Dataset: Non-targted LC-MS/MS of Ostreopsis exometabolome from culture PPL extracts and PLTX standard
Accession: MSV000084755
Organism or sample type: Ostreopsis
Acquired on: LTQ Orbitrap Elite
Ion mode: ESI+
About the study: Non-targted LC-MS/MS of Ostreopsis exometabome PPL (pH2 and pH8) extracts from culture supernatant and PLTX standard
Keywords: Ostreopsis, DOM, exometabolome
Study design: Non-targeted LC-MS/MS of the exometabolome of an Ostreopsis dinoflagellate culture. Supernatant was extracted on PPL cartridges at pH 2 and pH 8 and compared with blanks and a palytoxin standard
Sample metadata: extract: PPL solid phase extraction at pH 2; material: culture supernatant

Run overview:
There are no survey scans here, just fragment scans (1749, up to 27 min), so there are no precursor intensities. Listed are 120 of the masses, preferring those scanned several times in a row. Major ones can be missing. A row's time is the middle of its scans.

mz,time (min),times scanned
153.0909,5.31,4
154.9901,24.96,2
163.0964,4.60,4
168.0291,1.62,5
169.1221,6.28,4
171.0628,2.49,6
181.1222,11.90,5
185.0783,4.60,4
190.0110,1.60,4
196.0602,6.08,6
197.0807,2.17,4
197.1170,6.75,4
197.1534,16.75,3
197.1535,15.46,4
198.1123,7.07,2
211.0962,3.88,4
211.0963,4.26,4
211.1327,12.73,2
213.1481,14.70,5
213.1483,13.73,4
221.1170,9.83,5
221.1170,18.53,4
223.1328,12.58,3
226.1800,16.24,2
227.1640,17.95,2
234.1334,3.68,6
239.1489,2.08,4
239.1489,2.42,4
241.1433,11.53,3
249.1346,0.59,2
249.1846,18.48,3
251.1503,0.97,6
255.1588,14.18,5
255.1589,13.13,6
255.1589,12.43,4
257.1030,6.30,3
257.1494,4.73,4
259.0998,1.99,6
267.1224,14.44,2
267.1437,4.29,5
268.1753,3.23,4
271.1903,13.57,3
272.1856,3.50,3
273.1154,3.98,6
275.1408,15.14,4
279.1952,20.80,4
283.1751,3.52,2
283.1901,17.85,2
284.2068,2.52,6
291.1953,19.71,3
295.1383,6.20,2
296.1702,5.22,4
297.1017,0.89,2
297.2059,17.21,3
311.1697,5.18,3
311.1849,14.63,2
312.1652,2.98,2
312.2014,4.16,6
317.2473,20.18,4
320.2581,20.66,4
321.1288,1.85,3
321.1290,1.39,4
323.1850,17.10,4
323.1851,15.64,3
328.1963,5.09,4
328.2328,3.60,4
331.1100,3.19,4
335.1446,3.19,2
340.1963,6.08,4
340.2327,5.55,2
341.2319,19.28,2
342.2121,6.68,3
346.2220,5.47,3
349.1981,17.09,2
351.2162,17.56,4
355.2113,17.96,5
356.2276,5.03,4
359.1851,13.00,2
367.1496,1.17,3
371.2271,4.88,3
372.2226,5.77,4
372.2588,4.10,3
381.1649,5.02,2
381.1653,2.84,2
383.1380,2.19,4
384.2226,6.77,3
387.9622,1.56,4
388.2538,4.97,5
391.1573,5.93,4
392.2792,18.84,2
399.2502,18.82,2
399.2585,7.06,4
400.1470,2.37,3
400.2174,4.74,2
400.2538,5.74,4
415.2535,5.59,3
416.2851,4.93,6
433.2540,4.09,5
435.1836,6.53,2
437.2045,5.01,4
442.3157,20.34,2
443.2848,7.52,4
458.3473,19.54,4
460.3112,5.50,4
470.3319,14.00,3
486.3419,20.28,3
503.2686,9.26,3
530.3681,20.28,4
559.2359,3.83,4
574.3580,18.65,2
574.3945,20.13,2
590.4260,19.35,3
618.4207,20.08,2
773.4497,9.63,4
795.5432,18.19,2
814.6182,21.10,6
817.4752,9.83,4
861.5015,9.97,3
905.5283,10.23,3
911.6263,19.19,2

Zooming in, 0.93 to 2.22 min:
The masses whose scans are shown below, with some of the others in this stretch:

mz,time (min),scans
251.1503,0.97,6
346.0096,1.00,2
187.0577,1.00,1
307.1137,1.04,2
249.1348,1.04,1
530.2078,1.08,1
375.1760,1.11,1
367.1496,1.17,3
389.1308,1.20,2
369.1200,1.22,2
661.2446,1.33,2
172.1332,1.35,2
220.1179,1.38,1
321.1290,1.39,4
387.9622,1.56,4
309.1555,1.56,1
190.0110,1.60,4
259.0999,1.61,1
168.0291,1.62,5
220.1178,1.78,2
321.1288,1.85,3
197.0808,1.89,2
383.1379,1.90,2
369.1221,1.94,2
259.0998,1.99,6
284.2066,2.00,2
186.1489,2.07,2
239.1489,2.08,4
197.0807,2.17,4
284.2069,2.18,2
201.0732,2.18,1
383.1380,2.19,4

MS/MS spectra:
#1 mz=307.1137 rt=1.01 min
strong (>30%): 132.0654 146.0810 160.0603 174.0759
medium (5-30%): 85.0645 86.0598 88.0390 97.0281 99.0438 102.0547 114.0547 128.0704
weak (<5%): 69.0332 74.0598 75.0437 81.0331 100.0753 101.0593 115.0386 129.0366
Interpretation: C11H19N2O8+; most likely C11H18N2O8 as [M+H]+. No structure assigned. Confidence 0.99.
Chance of each structure for C11H18N2O8 [M+H]+:
  CC(C(=O)O)N(CCN(CC(=O)O)CC(=O)O)CC(=O)O 0.14
  COC(=O)CN(CCN(CC(=O)O)CC(=O)O)CC(=O)O (in silico) 0.04
  CC(CN(CC(=O)O)CC(=O)O)N(CC(=O)O)CC(=O)O 0.03
  none of these 0.79
Fragment ions:
  85.0645 = C5H9O+
  86.0598 = C4H8NO+
  88.0390 = C3H6NO2+
  97.0281 = C5H5O2+
  99.0438 = C5H7O2+
  102.0547 = C4H8NO2+
  114.0547 = C5H8NO2+
  128.0704 = C6H10NO2+
  132.0654 = C5H10NO3+
  146.0810 = C6H12NO3+
  160.0603 = C6H10NO4+
  174.0759 = C7H12NO4+

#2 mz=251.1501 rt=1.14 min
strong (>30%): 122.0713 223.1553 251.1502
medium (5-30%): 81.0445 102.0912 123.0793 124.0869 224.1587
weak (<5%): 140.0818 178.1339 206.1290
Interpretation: C12H19N4O2+; most likely C12H18N4O2 as [M+H]+. No structure assigned. Confidence 0.74. Likely class: Diazines.
Chance of each structure for C12H18N4O2 [M+H]+:
  CC(=CCCO)N(C=O)Cc1cnc(C)nc1N 0.19
  CCC(=O)C(C)N(C=O)Cc1cnc(C)nc1N (in silico) 0.09
  none of these 0.72
Fragment ions:
  81.0445 = C4H5N2+
  102.0912 = C5H12NO+
  122.0713 = C6H8N3+
  123.0793 = C8H11O+
  124.0869 = C6H10N3+
  206.1290 = C11H16N3O+ (CH3NO lost)
  223.1553 = C11H19N4O+ (CO lost)
  251.1502 = precursor

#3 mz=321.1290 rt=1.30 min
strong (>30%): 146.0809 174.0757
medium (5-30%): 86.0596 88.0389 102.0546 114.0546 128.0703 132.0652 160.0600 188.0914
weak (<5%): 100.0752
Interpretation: C12H21N2O8+; most likely C12H20N2O8 as [M+H]+. No structure assigned. Confidence 0.99.
Chance of each structure for C12H20N2O8 [M+H]+:
  COC(=O)CN(CCN(CC(=O)O)CC(=O)OC)CC(=O)O 0.15
  CC(C(=O)O)N(CCN(CC(=O)O)C(C)C(=O)O)CC(=O)O 0.07
  O=C(O)CCN(CCN(CCC(=O)O)CC(=O)O)CC(=O)O 0.04
  none of these 0.74
Fragment ions:
  86.0596 = C4H8NO+
  88.0389 = C3H6NO2+
  102.0546 = C4H8NO2+
  114.0546 = C5H8NO2+
  128.0703 = C6H10NO2+
  132.0652 = C5H10NO3+
  146.0809 = C6H12NO3+
  160.0600 = C6H10NO4+
  174.0757 = C7H12NO4+
  188.0914 = C8H14NO4+

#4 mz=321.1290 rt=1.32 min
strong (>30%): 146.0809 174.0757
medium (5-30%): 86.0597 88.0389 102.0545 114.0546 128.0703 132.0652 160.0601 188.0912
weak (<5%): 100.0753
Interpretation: C12H21N2O8+; most likely C12H20N2O8 as [M+H]+. No structure assigned. Confidence 0.99.
Chance of each structure for C12H20N2O8 [M+H]+:
  COC(=O)CN(CCN(CC(=O)O)CC(=O)OC)CC(=O)O 0.15
  CC(C(=O)O)N(CCN(CC(=O)O)C(C)C(=O)O)CC(=O)O 0.07
  O=C(O)CCN(CCN(CCC(=O)O)CC(=O)O)CC(=O)O 0.04
  none of these 0.74
Fragment ions:
  86.0597 = C4H8NO+
  88.0389 = C3H6NO2+
  102.0545 = C4H8NO2+
  114.0546 = C5H8NO2+
  128.0703 = C6H10NO2+
  132.0652 = C5H10NO3+
  146.0809 = C6H12NO3+
  160.0601 = C6H10NO4+
  174.0757 = C7H12NO4+
  188.0912 = C8H14NO4+

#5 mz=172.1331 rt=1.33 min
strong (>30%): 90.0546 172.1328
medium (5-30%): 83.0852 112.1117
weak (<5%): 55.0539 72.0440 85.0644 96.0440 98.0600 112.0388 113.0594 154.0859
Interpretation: C9H18NO2+; most likely C9H17NO2 as [M+H]+. No structure assigned. Confidence 0.98.
Chance of each structure for C9H17NO2 [M+H]+:
  3-(cyclohexylamino)propanoic acid, O=C(O)CCNC1CCCCC1 0.41
  none of these 0.59
Fragment ions:
  83.0852 = C6H11+ (C3H7NO2 lost)
  90.0546 = C3H8NO2+ (C6H10 lost)
  112.1117 = C7H14N+ (C2H4O2 lost)
  113.0594 = C6H9O2+ (C3H9N lost)
  172.1328 = precursor

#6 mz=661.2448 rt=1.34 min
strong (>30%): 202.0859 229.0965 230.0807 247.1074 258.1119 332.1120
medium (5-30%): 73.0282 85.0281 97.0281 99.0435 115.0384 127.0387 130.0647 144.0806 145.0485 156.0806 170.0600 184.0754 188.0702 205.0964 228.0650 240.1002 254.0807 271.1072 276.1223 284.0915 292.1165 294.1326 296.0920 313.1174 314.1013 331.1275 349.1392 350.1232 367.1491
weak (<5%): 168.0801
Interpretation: C28H41N2O16+; most likely C28H40N2O16 as [M+H]+. No structure assigned. Confidence 0.96.
Fragment ions:
  73.0282 = C3H5O2+
  85.0281 = C4H5O2+
  97.0281 = C5H5O2+
  99.0435 = C5H7O2+
  115.0384 = C5H7O3+
  127.0387 = C6H7O3+
  130.0647 = C9H8N+
  144.0806 = C10H10N+
  145.0485 = C6H9O4+
  156.0806 = C11H10N+
  168.0801 = C12H10N+
  170.0600 = C11H8NO+
  184.0754 = C12H10NO+
  188.0702 = C11H10NO2+
  202.0859 = C12H12NO2+
  205.0964 = C11H13N2O2+
  228.0650 = C13H10NO3+
  229.0965 = C13H13N2O2+
  230.0807 = C13H12NO3+
  247.1074 = C13H15N2O3+
  254.0807 = C15H12NO3+
  258.1119 = C15H16NO3+
  271.1072 = C15H15N2O3+
  276.1223 = C15H18NO4+
  284.0915 = C16H14NO4+
  292.1165 = C15H18NO5+
  294.1326 = C15H20NO5+
  296.0920 = C17H14NO4+
  313.1174 = C17H17N2O4+
  314.1013 = C17H16NO5+
  331.1275 = C17H19N2O5+
  332.1120 = C17H18NO6+
  349.1392 = C17H21N2O6+
  350.1232 = C17H20NO7+
  367.1491 = C17H23N2O7+

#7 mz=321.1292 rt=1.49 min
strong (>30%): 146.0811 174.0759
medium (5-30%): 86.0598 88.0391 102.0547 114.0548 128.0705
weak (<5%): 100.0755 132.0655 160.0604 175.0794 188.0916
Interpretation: C12H21N2O8+; most likely C12H20N2O8 as [M+H]+. No structure assigned. Confidence 0.99. Likely class: Carboxylic acids and derivatives.
Chance of each structure for C12H20N2O8 [M+H]+:
  COC(=O)CN(CCN(CC(=O)O)CC(=O)OC)CC(=O)O 0.15
  CC(C(=O)O)N(CCN(CC(=O)O)C(C)C(=O)O)CC(=O)O 0.07
  O=C(O)CCN(CCN(CCC(=O)O)CC(=O)O)CC(=O)O 0.04
  none of these 0.74
Fragment ions:
  86.0598 = C4H8NO+
  88.0391 = C3H6NO2+
  102.0547 = C4H8NO2+
  114.0548 = C5H8NO2+
  128.0705 = C6H10NO2+
  146.0811 = C6H12NO3+
  174.0759 = C7H12NO4+

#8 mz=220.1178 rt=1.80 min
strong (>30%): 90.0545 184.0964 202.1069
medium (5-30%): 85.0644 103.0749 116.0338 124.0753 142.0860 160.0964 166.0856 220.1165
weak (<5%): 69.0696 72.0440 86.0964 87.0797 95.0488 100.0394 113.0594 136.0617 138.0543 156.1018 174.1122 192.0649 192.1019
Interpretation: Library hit: pantothenic acid; C9H17NO5; [M+H]+; CC(C)(CO)C(O)C(=O)NCCC(=O)O.
Fragment ions:
  69.0696 = C5H9+
  72.0440 = C3H6NO+
  85.0644 = C5H9O+
  86.0964 = C5H12N+
  87.0797 = C5H11O+
  90.0545 = C3H8NO2+
  95.0488 = C6H7O+
  100.0394 = C4H6NO2+
  103.0749 = C5H11O2+ from *C(O)C(C)(C)CO
  113.0594 = C6H9O2+
  116.0338 = C4H6NO3+ from *C(=O)NCCC(=O)O
  124.0753 = C7H10NO+
  142.0860 = C7H12NO2+ (C2H6O3 lost)
  156.1018 = C8H14NO2+ (CH2O2 + H2O lost)
  160.0964 = C7H14NO3+ from *CNC(=O)C(O)C(C)(C)CO
  166.0856 = C9H12NO2+ (3 H2O lost)
  174.1122 = C8H16NO3+ (CH2O2 lost)
  184.0964 = C9H14NO3+ (2 H2O lost)
  202.1069 = C9H16NO4+ (H2O lost)
  220.1165 = precursor

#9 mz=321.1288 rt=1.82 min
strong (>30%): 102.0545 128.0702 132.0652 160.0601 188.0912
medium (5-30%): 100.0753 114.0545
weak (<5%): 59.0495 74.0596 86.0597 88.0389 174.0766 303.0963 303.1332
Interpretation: C12H21N2O8+; most likely C12H20N2O8 as [M+H]+. No structure assigned. Confidence 1.00.
Fragment ions:
  100.0753 = C5H10NO+
  102.0545 = C4H8NO2+
  114.0545 = C5H8NO2+
  128.0702 = C6H10NO2+
  132.0652 = C5H10NO3+
  160.0601 = C6H10NO4+
  188.0912 = C8H14NO4+

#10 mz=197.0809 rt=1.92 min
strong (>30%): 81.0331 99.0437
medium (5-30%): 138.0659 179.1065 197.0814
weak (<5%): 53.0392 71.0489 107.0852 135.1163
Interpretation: Composition C10H13O4+; not identified further. Confidence 0.99.
Fragment ions:
  53.0392 = C4H5+
  81.0331 = C5H5O+
  99.0437 = C5H7O2+ (C5H6O2 lost)
  197.0814 = precursor

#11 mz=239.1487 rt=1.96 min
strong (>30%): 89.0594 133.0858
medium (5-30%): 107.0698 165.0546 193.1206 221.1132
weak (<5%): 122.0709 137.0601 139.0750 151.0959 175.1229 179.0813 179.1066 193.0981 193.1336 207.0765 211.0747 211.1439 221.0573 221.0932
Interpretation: [M+H]+ of C10H22O6; best candidate, uncertain: pentaethylene glycol, OCCOCCOCCOCCOCCO. This spectrum alone may not be enough to confirm it. Confidence 0.60.
Chance of each structure for C10H22O6 [M+H]+:
  pentaethylene glycol, OCCOCCOCCOCCOCCO 0.60
  none of these 0.40
Fragment ions:
  89.0594 = C4H9O2+
  107.0698 = C4H11O3+
  133.0858 = C6H13O3+

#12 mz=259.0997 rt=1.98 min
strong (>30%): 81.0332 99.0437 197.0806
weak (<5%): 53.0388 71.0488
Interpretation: Formula only (level 4): ion C12H19O4S+; adduct uncertain.
Fragment ions:
  81.0332 = C5H5O+
  99.0437 = C5H7O2+
  197.0806 = C10H13O4+ (C2H6S lost)

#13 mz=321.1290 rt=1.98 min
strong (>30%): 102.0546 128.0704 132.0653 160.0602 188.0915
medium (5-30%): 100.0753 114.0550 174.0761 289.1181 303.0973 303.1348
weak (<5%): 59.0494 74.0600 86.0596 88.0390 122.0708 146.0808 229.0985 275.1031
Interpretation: C12H21N2O8+; most likely C12H20N2O8 as [M+H]+. No structure assigned. Confidence 1.00.
Fragment ions:
  88.0390 = C3H6NO2+
  100.0753 = C5H10NO+
  102.0546 = C4H8NO2+
  114.0550 = C5H8NO2+
  128.0704 = C6H10NO2+
  132.0653 = C5H10NO3+
  160.0602 = C6H10NO4+
  174.0761 = C7H12NO4+
  188.0915 = C8H14NO4+

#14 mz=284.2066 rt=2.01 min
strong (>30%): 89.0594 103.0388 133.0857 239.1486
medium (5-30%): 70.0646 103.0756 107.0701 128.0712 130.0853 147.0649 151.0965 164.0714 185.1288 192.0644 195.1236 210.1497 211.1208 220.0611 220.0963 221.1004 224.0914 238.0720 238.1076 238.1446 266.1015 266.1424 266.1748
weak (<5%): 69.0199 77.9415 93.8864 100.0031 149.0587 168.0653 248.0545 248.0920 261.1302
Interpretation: C12H30NO6+; most likely C12H26O6 as [M+NH4]+. No structure assigned. A better scan would help confirm this. Confidence 0.86.
Chance of each structure for C12H26O6 [M+NH4]+:
  3,6,9,12,15-Pentaoxaheptadecan-1-ol, CCOCCOCCOCCOCCOCCO 0.49
  none of these 0.51
Fragment ions:
  89.0594 = C4H9O2+
  103.0388 = C4H7O3+
  103.0756 = C5H11O2+
  107.0701 = C4H11O3+
  133.0857 = C6H13O3+
  147.0649 = C6H11O4+
  151.0965 = C6H15O4+
  239.1486 = C10H23O6+ (C2H7N lost)

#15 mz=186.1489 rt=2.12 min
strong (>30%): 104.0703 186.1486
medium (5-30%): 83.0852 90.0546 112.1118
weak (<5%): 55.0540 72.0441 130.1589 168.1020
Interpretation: Composition C10H20NO2+; not identified further. Confidence 1.00.
Fragment ions:
  83.0852 = C6H11+
  90.0546 = C3H8NO2+ (C7H12 lost)
  104.0703 = C4H10NO2+ (C6H10 lost)
  112.1118 = C7H14N+ (C3H6O2 lost)
  130.1589 = C8H20N+ (C2O2 lost)
  186.1486 = precursor

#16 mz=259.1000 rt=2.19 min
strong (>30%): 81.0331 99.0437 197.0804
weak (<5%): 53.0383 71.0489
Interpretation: Tentative formulas, best first: C12H19O4S+ 0.74. If C12H19O4S+: fragment formulas: 197.0804 C10H13O4+, 99.0437 C5H7O2+, 81.0331 C5H5O+.

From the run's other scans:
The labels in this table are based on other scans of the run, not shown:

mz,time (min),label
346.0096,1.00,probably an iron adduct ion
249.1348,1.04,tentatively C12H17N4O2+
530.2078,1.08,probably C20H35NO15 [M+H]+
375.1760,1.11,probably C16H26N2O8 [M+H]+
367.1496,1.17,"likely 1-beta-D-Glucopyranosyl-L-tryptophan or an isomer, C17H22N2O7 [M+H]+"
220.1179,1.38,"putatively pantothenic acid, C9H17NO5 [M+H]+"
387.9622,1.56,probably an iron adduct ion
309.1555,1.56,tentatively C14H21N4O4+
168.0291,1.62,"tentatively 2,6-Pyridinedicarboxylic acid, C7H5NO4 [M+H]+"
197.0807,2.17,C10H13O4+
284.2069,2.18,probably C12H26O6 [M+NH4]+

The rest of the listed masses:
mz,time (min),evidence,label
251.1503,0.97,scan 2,probably C12H18N4O2 [M+H]+
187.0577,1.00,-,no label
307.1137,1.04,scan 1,probably C11H18N2O8 [M+H]+
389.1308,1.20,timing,probably [M+Na]+ of the molecule that gives 367.1496 (likely 1-beta-D-Glucopyranosyl-L-tryptophan or an isomer)
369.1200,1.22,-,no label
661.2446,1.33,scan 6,probably C28H40N2O16 [M+H]+
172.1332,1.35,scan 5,probably C9H17NO2 [M+H]+
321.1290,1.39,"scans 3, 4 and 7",probably C12H20N2O8 [M+H]+
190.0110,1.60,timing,"probably [M+Na]+ of the molecule that gives 168.0291 (tentatively 2,6-Pyridinedicarboxylic acid)"
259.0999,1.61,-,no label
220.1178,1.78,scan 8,"putatively pantothenic acid, C9H17NO5 [M+H]+"
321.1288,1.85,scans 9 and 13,probably C12H20N2O8 [M+H]+
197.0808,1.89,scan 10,C10H13O4+
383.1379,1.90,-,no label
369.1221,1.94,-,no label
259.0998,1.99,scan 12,C12H19O4S+
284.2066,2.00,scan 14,probably C12H26O6 [M+NH4]+
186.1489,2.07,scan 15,C10H20NO2+
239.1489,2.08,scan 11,"tentatively pentaethylene glycol, C10H22O6 [M+H]+, usually a lab contaminant"
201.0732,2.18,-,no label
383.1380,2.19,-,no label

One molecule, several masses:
- At 1.17 min, 2 masses probably come from one molecule, likely 1-beta-D-Glucopyranosyl-L-tryptophan or an isomer (C17H22N2O7): 367.1496 [M+H]+ and 389.1308 [M+Na]+.
- At 1.62 min, 2 masses probably come from one molecule, tentatively 2,6-Pyridinedicarboxylic acid (C7H5NO4): 168.0291 [M+H]+ and 190.0110 [M+Na]+.